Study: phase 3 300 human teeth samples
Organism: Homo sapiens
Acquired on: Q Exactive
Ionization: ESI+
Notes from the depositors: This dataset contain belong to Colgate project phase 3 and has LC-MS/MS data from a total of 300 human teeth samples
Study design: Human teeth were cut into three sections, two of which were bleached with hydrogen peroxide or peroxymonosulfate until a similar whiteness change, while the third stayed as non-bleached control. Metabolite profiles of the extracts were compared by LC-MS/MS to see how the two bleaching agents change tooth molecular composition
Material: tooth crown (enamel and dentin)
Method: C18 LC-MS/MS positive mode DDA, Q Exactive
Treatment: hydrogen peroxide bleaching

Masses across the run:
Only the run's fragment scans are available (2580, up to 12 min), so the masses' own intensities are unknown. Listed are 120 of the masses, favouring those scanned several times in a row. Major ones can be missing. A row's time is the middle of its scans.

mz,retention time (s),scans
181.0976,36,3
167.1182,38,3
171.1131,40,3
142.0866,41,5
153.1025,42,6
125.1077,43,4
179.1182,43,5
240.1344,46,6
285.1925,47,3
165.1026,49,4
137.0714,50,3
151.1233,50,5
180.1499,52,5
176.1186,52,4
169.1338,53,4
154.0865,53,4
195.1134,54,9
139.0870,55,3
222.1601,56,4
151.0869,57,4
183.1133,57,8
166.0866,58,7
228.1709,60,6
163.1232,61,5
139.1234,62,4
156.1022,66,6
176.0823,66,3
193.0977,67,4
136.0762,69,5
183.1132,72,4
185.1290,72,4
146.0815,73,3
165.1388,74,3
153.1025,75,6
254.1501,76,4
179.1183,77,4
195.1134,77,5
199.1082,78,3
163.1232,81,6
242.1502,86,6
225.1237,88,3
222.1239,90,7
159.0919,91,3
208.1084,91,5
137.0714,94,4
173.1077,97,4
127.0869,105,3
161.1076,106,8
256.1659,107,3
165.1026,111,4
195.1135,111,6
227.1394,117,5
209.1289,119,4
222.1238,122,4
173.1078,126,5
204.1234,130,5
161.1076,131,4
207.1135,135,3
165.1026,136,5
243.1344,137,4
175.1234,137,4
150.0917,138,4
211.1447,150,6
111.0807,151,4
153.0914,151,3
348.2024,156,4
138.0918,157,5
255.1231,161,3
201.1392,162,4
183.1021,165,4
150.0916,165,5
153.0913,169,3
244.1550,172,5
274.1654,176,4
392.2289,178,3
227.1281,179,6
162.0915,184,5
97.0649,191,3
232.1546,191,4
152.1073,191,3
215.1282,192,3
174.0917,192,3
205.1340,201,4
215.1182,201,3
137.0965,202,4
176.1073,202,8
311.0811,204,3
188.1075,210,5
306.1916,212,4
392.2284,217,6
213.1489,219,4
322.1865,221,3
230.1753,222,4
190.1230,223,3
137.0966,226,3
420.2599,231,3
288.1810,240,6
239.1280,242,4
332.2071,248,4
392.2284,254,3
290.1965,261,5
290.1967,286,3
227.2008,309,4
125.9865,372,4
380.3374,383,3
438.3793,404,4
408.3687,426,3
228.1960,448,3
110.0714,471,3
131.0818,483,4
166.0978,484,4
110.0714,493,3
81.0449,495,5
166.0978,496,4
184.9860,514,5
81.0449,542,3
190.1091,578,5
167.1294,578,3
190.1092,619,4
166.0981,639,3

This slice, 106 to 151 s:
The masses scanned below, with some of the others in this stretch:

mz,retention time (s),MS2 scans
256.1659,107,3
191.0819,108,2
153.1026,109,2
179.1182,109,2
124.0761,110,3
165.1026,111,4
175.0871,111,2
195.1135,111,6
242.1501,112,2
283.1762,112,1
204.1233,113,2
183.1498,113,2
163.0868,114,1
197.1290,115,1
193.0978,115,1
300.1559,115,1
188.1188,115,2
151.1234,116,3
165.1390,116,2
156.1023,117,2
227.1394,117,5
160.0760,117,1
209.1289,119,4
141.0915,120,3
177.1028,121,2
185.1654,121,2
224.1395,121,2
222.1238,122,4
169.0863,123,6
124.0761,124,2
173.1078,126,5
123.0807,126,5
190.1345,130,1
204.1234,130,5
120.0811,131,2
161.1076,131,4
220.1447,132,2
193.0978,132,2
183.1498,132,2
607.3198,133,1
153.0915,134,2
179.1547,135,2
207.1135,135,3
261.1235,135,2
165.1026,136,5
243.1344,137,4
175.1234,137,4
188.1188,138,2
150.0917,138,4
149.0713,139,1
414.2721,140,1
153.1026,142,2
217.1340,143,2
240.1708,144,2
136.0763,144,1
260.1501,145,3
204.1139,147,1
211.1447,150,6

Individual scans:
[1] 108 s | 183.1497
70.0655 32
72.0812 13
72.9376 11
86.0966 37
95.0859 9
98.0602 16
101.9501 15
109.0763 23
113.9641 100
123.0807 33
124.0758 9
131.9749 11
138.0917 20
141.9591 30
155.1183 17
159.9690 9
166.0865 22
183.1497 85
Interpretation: Best ion formula, uncertain: C10H19N2O+. Confidence 0.87.
Peaks:
183.1497 = C10H19N2O+ (precursor)
155.1183 = C8H15N2O+ loss of C2H4
138.0917 = C8H12NO+ loss of C2H7N
124.0758 = C7H10NO+ loss of C3H9N
109.0763 = C6H9N2+ loss of C4H10O
98.0602 = C5H8NO+ loss of C5H11N
95.0859 = C7H11+ loss of C3H8N2O
86.0966 = C5H12N+ loss of C5H7NO
72.0812 = C4H10N+
70.0655 = C4H8N+

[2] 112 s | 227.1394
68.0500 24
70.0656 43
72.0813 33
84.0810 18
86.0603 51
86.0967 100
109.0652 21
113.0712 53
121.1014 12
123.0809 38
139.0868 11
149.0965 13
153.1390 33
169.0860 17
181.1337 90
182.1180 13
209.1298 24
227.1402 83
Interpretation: C11H19N2O3+; most likely C11H18N2O3 as [M+H]+. No structure assigned. Confidence 0.98. Class: Carboxylic acids and derivatives.
Peaks:
227.1402 = C11H19N2O3+ (precursor)
209.1298 = C11H17N2O2+ loss of H2O
182.1180 = C10H16NO2+ loss of CH3NO
181.1337 = C10H17N2O+ loss of CH2O2
169.0860 = C9H13O3+ loss of C2H6N2
153.1390 = C9H17N2+ loss of C2H2O3
149.0965 = C10H13O+ loss of CH6N2O2
139.0868 = C7H11N2O+ loss of C4H8O2
121.1014 = C9H13+
113.0712 = C5H9N2O+
109.0652 = C7H9O+
86.0967 = C5H12N+
86.0603 = C4H8NO+
84.0810 = C5H10N+
72.0813 = C4H10N+
70.0656 = C4H8N+
68.0500 = C4H6N+

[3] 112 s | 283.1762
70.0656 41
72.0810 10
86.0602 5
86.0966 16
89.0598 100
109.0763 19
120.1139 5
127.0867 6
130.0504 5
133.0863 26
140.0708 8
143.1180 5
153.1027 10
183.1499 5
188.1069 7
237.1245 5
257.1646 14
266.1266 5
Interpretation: Formula candidates: C13H23N4O3+ 0.64. Top candidate: [M+H]+ of C13H22N4O3. Assuming C13H23N4O3+: assigned ions: 237.1245 C12H17N2O3+, 188.1069 C12H14NO+, 183.1499 C10H19N2O+, 153.1027 C8H13N2O+, 143.1180 C7H15N2O+, 140.0708 C7H10NO2+, 130.0504 C5H8NO3+, 127.0867 C6H11N2O+, 120.1139 C4H14N3O+, 109.0763 C6H9N2+, 86.0966 C5H12N+, 86.0602 C4H8NO+, 72.0810 C4H10N+, 70.0656 C4H8N+. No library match.

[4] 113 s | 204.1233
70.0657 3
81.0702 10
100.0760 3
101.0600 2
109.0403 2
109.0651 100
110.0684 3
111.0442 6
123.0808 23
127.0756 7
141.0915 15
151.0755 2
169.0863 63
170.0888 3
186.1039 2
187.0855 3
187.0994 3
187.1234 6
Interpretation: C9H18NO4+; most likely C9H14O4 as [M+NH4]+. No structure assigned. Confidence 0.98. Class: Lactones.
Possible structures for C9H14O4 [M+NH4]+ (probability):
0.06 3-(2,2-dimethyl-5-oxooxolan-3-yl)propanoic acid, CC1(C)OC(=O)CC1CCC(=O)O
0.04 3-hydroxy-5,5-dimethyl-3-(2-oxopropyl)oxolan-2-one, CC(=O)CC1(O)CC(C)(C)OC1=O
0.90 none of these
Peaks:
169.0863 = C9H13O3+ loss of H2O + NH3
141.0915 = C8H13O2+ loss of CH5NO2
127.0756 = C7H11O2+ loss of C2H7NO2
111.0442 = C6H7O2+
109.0651 = C7H9O+
81.0702 = C6H9+

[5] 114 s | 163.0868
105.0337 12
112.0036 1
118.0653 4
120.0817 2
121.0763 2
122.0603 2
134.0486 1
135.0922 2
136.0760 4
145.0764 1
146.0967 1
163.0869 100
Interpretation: Composition C9H11N2O+; not identified further. Confidence 1.00.
Peaks:
163.0869 = C9H11N2O+ (precursor)
145.0764 = C9H9N2+ loss of H2O
136.0760 = C8H10NO+ loss of HCN
135.0922 = C8H11N2+ loss of CO
134.0486 = C7H6N2O+•
122.0603 = C7H8NO+ loss of C2H3N
121.0763 = C7H9N2+ loss of C2H2O
120.0817 = C8H10N+ loss of HNCO
118.0653 = C8H8N+ loss of CH3NO
105.0337 = C7H5O+ loss of C2H6N2

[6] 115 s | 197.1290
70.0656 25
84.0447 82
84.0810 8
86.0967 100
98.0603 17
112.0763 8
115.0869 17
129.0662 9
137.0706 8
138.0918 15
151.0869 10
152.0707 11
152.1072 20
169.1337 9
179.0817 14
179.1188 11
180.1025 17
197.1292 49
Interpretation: Composition C10H17N2O2+; not identified further. Confidence 0.98.
Peaks:
197.1292 = C10H17N2O2+ (precursor)
180.1025 = C10H14NO2+ loss of NH3
179.1188 = C10H15N2O+ loss of H2O
169.1337 = C9H17N2O+ loss of CO
152.1072 = C9H14NO+ loss of CH3NO
152.0707 = C8H10NO2+ loss of C2H7N
151.0869 = C8H11N2O+ loss of C2H6O
138.0918 = C8H12NO+ loss of C2H5NO
137.0706 = C7H9N2O+ loss of C3H8O
129.0662 = C5H9N2O2+ loss of C5H8
115.0869 = C5H11N2O+ loss of C5H6O
112.0763 = C6H10NO+ loss of C4H7NO
98.0603 = C5H8NO+ loss of C5H9NO
86.0967 = C5H12N+
84.0810 = C5H10N+
84.0447 = C4H6NO+
70.0656 = C4H8N+

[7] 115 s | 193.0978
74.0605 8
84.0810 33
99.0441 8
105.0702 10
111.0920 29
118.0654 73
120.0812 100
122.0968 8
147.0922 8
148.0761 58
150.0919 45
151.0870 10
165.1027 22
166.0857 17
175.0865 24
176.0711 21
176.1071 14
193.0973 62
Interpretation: Composition C10H13N2O2+; not identified further. Confidence 0.96.
Peaks:
193.0973 = C10H13N2O2+ (precursor)
176.0711 = C10H10NO2+ loss of NH3
175.0865 = C10H11N2O+ loss of H2O
165.1027 = C9H13N2O+ loss of CO
151.0870 = C8H11N2O+ loss of C2H2O
150.0919 = C9H12NO+ loss of HNCO
148.0761 = C9H10NO+ loss of CH3NO
147.0922 = C9H11N2+ loss of CH2O2
122.0968 = C8H12N+ loss of C2HNO2
120.0812 = C8H10N+ loss of C2H3NO2
118.0654 = C8H8N+ loss of C2H5NO2
111.0920 = C6H11N2+ loss of C4H2O2
105.0702 = C8H9+ loss of C2H4N2O2
99.0441 = C5H7O2+ loss of C5H6N2
84.0810 = C5H10N+
74.0605 = C3H8NO+

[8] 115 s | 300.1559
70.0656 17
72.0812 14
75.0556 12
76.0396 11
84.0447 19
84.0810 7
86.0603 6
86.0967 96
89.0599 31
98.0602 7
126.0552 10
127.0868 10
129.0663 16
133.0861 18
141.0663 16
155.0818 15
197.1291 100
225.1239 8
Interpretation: C13H22N3O5+; most likely C13H21N3O5 as [M+H]+. No structure assigned. Confidence 0.78.
Peaks:
225.1239 = C11H17N2O3+ loss of C2H5NO2
197.1291 = C10H17N2O2+
155.0818 = C7H11N2O2+
141.0663 = C6H9N2O2+
133.0861 = C6H13O3+
129.0663 = C5H9N2O2+
127.0868 = C6H11N2O+
126.0552 = C6H8NO2+
98.0602 = C5H8NO+
89.0599 = C4H9O2+
86.0967 = C5H12N+
86.0603 = C4H8NO+
84.0810 = C5H10N+
84.0447 = C4H6NO+
76.0396 = C2H6NO2+
75.0556 = C2H7N2O+
72.0812 = C4H10N+
70.0656 = C4H8N+

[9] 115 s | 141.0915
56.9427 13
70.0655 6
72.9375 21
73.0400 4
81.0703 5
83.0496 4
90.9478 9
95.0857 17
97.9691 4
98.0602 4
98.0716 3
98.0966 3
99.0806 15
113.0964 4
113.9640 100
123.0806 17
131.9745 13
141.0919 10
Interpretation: C8H13O2+; most likely C8H12O2 as [M+H]+. No structure assigned.

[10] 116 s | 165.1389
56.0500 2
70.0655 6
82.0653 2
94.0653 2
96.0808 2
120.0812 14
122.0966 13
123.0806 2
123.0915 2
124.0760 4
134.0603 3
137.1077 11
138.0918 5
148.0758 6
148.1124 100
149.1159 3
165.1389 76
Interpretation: Composition C10H17N2+; not identified further. Confidence 1.00.
Peaks:
165.1389 = C10H17N2+ (precursor)
148.1124 = C10H14N+ loss of NH3
137.1077 = C8H13N2+ loss of C2H4
122.0966 = C8H12N+ loss of C2H5N
120.0812 = C8H10N+ loss of C2H7N
70.0655 = C4H8N+ loss of C6H9N

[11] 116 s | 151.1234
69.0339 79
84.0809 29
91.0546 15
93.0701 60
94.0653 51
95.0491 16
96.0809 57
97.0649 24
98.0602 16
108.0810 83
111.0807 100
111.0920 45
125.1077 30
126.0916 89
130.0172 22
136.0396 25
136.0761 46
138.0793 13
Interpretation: Best ion formula, uncertain: C9H15N2+. A better scan would help confirm this. Some main peaks are unassigned, so the spectrum may be mixed.

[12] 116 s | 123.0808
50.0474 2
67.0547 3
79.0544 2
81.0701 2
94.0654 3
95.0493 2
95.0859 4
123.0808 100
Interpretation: Composition C8H11O+; not identified further. Confidence 1.00.
Peaks:
95.0859 = C7H11+ loss of CO
95.0493 = C6H7O+ loss of C2H4
81.0701 = C6H9+ loss of C2H2O
79.0544 = C6H7+ loss of C2H4O
67.0547 = C5H7+ loss of C3H4O

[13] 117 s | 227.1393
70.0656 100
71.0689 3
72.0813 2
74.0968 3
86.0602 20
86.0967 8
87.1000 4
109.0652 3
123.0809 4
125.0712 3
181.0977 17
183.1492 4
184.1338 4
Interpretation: C11H19N2O3+; most likely C11H18N2O3 as [M+H]+. No structure assigned. Confidence 0.92. Class: Carboxylic acids and derivatives.
Peaks:
184.1338 = C10H18NO2+ loss of HNCO
181.0977 = C9H13N2O2+ loss of C2H6O
86.0967 = C5H12N+
86.0602 = C4H8NO+
70.0656 = C4H8N+

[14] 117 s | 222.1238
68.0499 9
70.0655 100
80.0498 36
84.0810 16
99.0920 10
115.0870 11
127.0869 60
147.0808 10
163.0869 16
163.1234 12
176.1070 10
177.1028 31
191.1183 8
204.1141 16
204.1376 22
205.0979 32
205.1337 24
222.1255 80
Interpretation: C11H16N3O2+; most likely C11H15N3O2 as [M+H]+. No structure assigned. Confidence 0.85. Class: Carboxylic acids and derivatives.
Peaks:
222.1255 = C11H16N3O2+ (precursor)
205.0979 = C11H13N2O2+ loss of NH3
204.1141 = C11H14N3O+ loss of H2O
177.1028 = C10H13N2O+ loss of CH3NO
163.1234 = C10H15N2+ loss of CHNO2
163.0869 = C9H11N2O+ loss of C2H5NO
147.0808 = C10H11O+ loss of CH5N3O
127.0869 = C6H11N2O+ loss of C5H5NO
115.0870 = C5H11N2O+
99.0920 = C5H11N2+
84.0810 = C5H10N+
80.0498 = C5H6N+
70.0655 = C4H8N+
68.0499 = C4H6N+

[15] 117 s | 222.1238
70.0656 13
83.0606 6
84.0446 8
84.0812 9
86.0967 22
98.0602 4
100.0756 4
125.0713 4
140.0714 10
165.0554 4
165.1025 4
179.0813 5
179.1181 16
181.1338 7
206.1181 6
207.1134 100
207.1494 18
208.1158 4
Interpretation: Best ion formula, uncertain: C11H16N3O2+.

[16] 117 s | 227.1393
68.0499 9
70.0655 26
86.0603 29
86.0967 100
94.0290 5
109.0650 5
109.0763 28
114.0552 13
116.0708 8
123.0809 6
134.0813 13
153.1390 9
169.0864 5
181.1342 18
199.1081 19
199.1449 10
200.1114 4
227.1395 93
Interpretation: C11H19N2O3+; most likely C11H18N2O3 as [M+H]+. No structure assigned. Confidence 0.98. Class: Carboxylic acids and derivatives.
Possible structures for C11H18N2O3 [M+H]+ (probability):
0.18 CC(C)CC1NC(=O)C2C(O)CCN2C1=O
0.08 CC(C)CC1N=C(O)C2CCC(O)N2C1=O
0.07 CCC(C)C1NC(=O)C2C(O)CCN2C1=O
0.67 none of these
Peaks:
227.1395 = C11H19N2O3+ (precursor)
199.1449 = C10H19N2O2+ loss of CO
199.1081 = C9H15N2O3+ loss of C2H4
181.1342 = C10H17N2O+ loss of CH2O2
169.0864 = C9H13O3+ loss of C2H6N2
153.1390 = C9H17N2+ loss of C2H2O3
134.0813 = C5H12NO3+ loss of C6H7N
116.0708 = C5H10NO2+
114.0552 = C5H8NO2+
109.0763 = C6H9N2+
109.0650 = C7H9O+
94.0290 = C5H4NO+
86.0967 = C5H12N+
86.0603 = C4H8NO+
70.0655 = C4H8N+
68.0499 = C4H6N+

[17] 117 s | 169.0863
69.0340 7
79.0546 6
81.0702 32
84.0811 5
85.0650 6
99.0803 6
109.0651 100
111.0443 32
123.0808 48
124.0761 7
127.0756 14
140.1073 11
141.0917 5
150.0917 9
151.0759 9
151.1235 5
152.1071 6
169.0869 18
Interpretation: Composition C9H13O3+; not identified further. Confidence 1.00.
Peaks:
169.0869 = C9H13O3+ (precursor)
151.0759 = C9H11O2+ loss of H2O
141.0917 = C8H13O2+ loss of CO
127.0756 = C7H11O2+ loss of C2H2O
111.0443 = C6H7O2+ loss of C3H6O
109.0651 = C7H9O+ loss of C2H4O2
99.0803 = C6H11O+ loss of C3H2O2
85.0650 = C5H9O+ loss of C4H4O2
81.0702 = C6H9+ loss of C3H4O3
79.0546 = C6H7+ loss of C3H6O3
69.0340 = C4H5O+

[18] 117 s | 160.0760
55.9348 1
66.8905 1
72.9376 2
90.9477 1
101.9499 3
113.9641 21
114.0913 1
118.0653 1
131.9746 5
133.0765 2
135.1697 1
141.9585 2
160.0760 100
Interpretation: Best ion formula, uncertain: C10H10NO+. A better scan would help confirm this.

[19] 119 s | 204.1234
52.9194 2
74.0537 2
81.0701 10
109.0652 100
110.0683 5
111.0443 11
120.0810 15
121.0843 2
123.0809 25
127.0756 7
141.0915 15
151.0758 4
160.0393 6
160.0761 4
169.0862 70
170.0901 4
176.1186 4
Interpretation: C9H18NO4+; most likely C9H14O4 as [M+NH4]+. No structure assigned. Confidence 0.97. Class: Lactones.
Possible structures for C9H14O4 [M+NH4]+ (probability):
0.06 3-(2,2-dimethyl-5-oxooxolan-3-yl)propanoic acid, CC1(C)OC(=O)CC1CCC(=O)O
0.04 3-hydroxy-5,5-dimethyl-3-(2-oxopropyl)oxolan-2-one, CC(=O)CC1(O)CC(C)(C)OC1=O
0.90 none of these
Peaks:
169.0862 = C9H13O3+ loss of H2O + NH3
141.0915 = C8H13O2+ loss of CH5NO2
127.0756 = C7H11O2+ loss of C2H7NO2
111.0443 = C6H7O2+
109.0652 = C7H9O+
81.0701 = C6H9+

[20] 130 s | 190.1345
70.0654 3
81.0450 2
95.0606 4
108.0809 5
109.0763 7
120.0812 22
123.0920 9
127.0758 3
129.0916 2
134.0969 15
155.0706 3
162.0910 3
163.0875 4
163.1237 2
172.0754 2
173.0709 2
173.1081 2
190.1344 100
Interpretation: Composition C11H16N3+; not identified further. Confidence 0.94.
Peaks:
190.1344 = C11H16N3+ (precursor)
173.1081 = C11H13N2+ loss of NH3
163.1237 = C10H15N2+ loss of HCN
134.0969 = C9H12N+ loss of C2H4N2
120.0812 = C8H10N+ loss of C3H6N2
109.0763 = C6H9N2+ loss of C5H7N
108.0809 = C7H10N+ loss of C4H6N2
95.0606 = C5H7N2+ loss of C6H9N
81.0450 = C4H5N2+
70.0654 = C4H8N+

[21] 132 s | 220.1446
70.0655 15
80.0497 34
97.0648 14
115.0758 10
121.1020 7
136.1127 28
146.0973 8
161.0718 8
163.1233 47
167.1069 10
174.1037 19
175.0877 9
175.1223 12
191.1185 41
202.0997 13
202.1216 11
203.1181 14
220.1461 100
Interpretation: Best ion formula, uncertain: C12H18N3O+. Confidence 0.72.
Peaks:
220.1461 = C12H18N3O+ (precursor)
203.1181 = C12H15N2O+ loss of NH3
191.1185 = C11H15N2O+ loss of CH3N
175.0877 = C10H11N2O+ loss of C2H7N
174.1037 = C10H12N3+ loss of C2H6O
163.1233 = C10H15N2+ loss of C2H3NO
161.0718 = C9H9N2O+ loss of C3H9N
146.0973 = C10H12N+ loss of C2H6N2O
136.1127 = C9H14N+ loss of C3H4N2O
121.1020 = C9H13+ loss of C3H5N3O
97.0648 = C6H9O+
80.0497 = C5H6N+
70.0655 = C4H8N+

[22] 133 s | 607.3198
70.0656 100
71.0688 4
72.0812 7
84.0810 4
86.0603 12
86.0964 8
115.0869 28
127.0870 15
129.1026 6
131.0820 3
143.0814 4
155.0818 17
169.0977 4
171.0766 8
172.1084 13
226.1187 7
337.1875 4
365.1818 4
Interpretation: By mass alone: 172.1084 C7H14N3O2+, 171.0766 C7H11N2O3+, 155.0818 C7H11N2O2+, 129.1026 C6H13N2O+, 127.0870 C6H11N2O+, 115.0869 C5H11N2O+, 86.0964 C5H12N+, 86.0603 C4H8NO+, 72.0812 C4H10N+, 70.0656 C4H8N+. Commonly read as 70.0656 (proline immonium), though other structures fit. Formula candidates: C26H47N4O12+ 0.15. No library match.

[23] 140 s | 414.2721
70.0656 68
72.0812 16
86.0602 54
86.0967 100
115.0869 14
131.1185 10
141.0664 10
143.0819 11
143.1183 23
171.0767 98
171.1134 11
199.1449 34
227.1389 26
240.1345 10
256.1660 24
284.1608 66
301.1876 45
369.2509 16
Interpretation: C19H36N5O5+; most likely C19H35N5O5 as [M+H]+. No structure assigned. Confidence 0.98.
Peaks:
369.2509 = C18H33N4O4+ loss of CH3NO
301.1876 = C13H25N4O4+
284.1608 = C13H22N3O4+
256.1660 = C12H22N3O3+
240.1345 = C11H18N3O3+
227.1389 = C11H19N2O3+
199.1449 = C10H19N2O2+
171.1134 = C8H15N2O2+
171.0767 = C7H11N2O3+
143.1183 = C7H15N2O+
143.0819 = C6H11N2O2+
141.0664 = C6H9N2O2+
131.1185 = C6H15N2O+
115.0869 = C5H11N2O+
86.0967 = C5H12N+
86.0602 = C4H8NO+
72.0812 = C4H10N+
70.0656 = C4H8N+

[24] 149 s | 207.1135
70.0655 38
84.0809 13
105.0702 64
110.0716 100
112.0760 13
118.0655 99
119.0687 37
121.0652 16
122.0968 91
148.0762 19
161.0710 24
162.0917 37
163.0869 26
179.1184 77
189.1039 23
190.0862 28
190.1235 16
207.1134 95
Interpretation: C11H15N2O2+; most likely C11H14N2O2 as [M+H]+. No structure assigned. Confidence 0.84.
Peaks:
207.1134 = C11H15N2O2+ (precursor)
190.0862 = C11H12NO2+ loss of NH3
179.1184 = C10H15N2O+ loss of CO
163.0869 = C9H11N2O+ loss of C2H4O
162.0917 = C10H12NO+ loss of CH3NO
161.0710 = C9H9N2O+ loss of C2H6O
148.0762 = C9H10NO+ loss of C2H5NO
122.0968 = C8H12N+ loss of C3H3NO2
121.0652 = C8H9O+ loss of C3H6N2O
118.0655 = C8H8N+ loss of C3H7NO2
105.0702 = C8H9+
84.0809 = C5H10N+
70.0655 = C4H8N+

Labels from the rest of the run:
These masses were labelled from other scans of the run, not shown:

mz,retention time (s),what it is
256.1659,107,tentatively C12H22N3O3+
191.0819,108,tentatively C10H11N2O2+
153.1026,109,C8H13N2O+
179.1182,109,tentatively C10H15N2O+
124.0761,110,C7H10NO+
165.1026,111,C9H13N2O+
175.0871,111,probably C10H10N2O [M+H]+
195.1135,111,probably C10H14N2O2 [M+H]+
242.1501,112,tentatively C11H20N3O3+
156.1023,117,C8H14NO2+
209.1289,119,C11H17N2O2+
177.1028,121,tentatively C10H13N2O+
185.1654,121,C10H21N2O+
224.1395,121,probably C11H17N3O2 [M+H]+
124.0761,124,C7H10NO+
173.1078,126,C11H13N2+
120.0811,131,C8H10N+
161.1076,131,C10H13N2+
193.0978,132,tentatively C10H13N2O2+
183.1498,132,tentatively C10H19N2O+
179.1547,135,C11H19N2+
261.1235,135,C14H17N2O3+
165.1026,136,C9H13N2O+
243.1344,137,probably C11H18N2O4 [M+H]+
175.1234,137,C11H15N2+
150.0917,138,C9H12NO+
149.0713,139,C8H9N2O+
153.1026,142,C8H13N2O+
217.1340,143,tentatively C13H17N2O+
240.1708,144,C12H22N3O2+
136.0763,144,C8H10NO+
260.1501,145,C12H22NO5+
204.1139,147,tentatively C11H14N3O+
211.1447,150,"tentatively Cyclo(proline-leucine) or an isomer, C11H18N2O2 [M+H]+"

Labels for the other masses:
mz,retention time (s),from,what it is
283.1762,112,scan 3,no label
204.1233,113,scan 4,probably C9H14O4 [M+NH4]+
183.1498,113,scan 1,tentatively C10H19N2O+
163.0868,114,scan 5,C9H11N2O+
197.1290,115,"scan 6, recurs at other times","C10H17N2O2+ (perhaps background, or a peak's tail)"
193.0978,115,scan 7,C10H13N2O2+
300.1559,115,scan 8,probably C13H21N3O5 [M+H]+
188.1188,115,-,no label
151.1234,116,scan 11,tentatively C9H15N2+ (the spectrum may be mixed)
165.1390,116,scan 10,C10H17N2+
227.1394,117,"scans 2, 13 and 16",probably C11H18N2O3 [M+H]+
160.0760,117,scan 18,tentatively C10H10NO+
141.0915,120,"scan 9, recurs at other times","probably C8H12O2 [M+H]+ (perhaps background, or a peak's tail)"
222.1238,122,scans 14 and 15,probably C11H15N3O2 [M+H]+
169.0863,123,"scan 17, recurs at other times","C9H13O3+ (perhaps background, or a peak's tail)"
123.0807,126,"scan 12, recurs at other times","C8H11O+ (perhaps background, or a peak's tail)"
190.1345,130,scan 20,C11H16N3+
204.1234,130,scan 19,probably C9H14O4 [M+NH4]+
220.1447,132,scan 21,tentatively C12H18N3O+
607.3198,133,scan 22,no label
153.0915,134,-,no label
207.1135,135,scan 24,probably C11H14N2O2 [M+H]+
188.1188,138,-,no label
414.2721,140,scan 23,probably C19H35N5O5 [M+H]+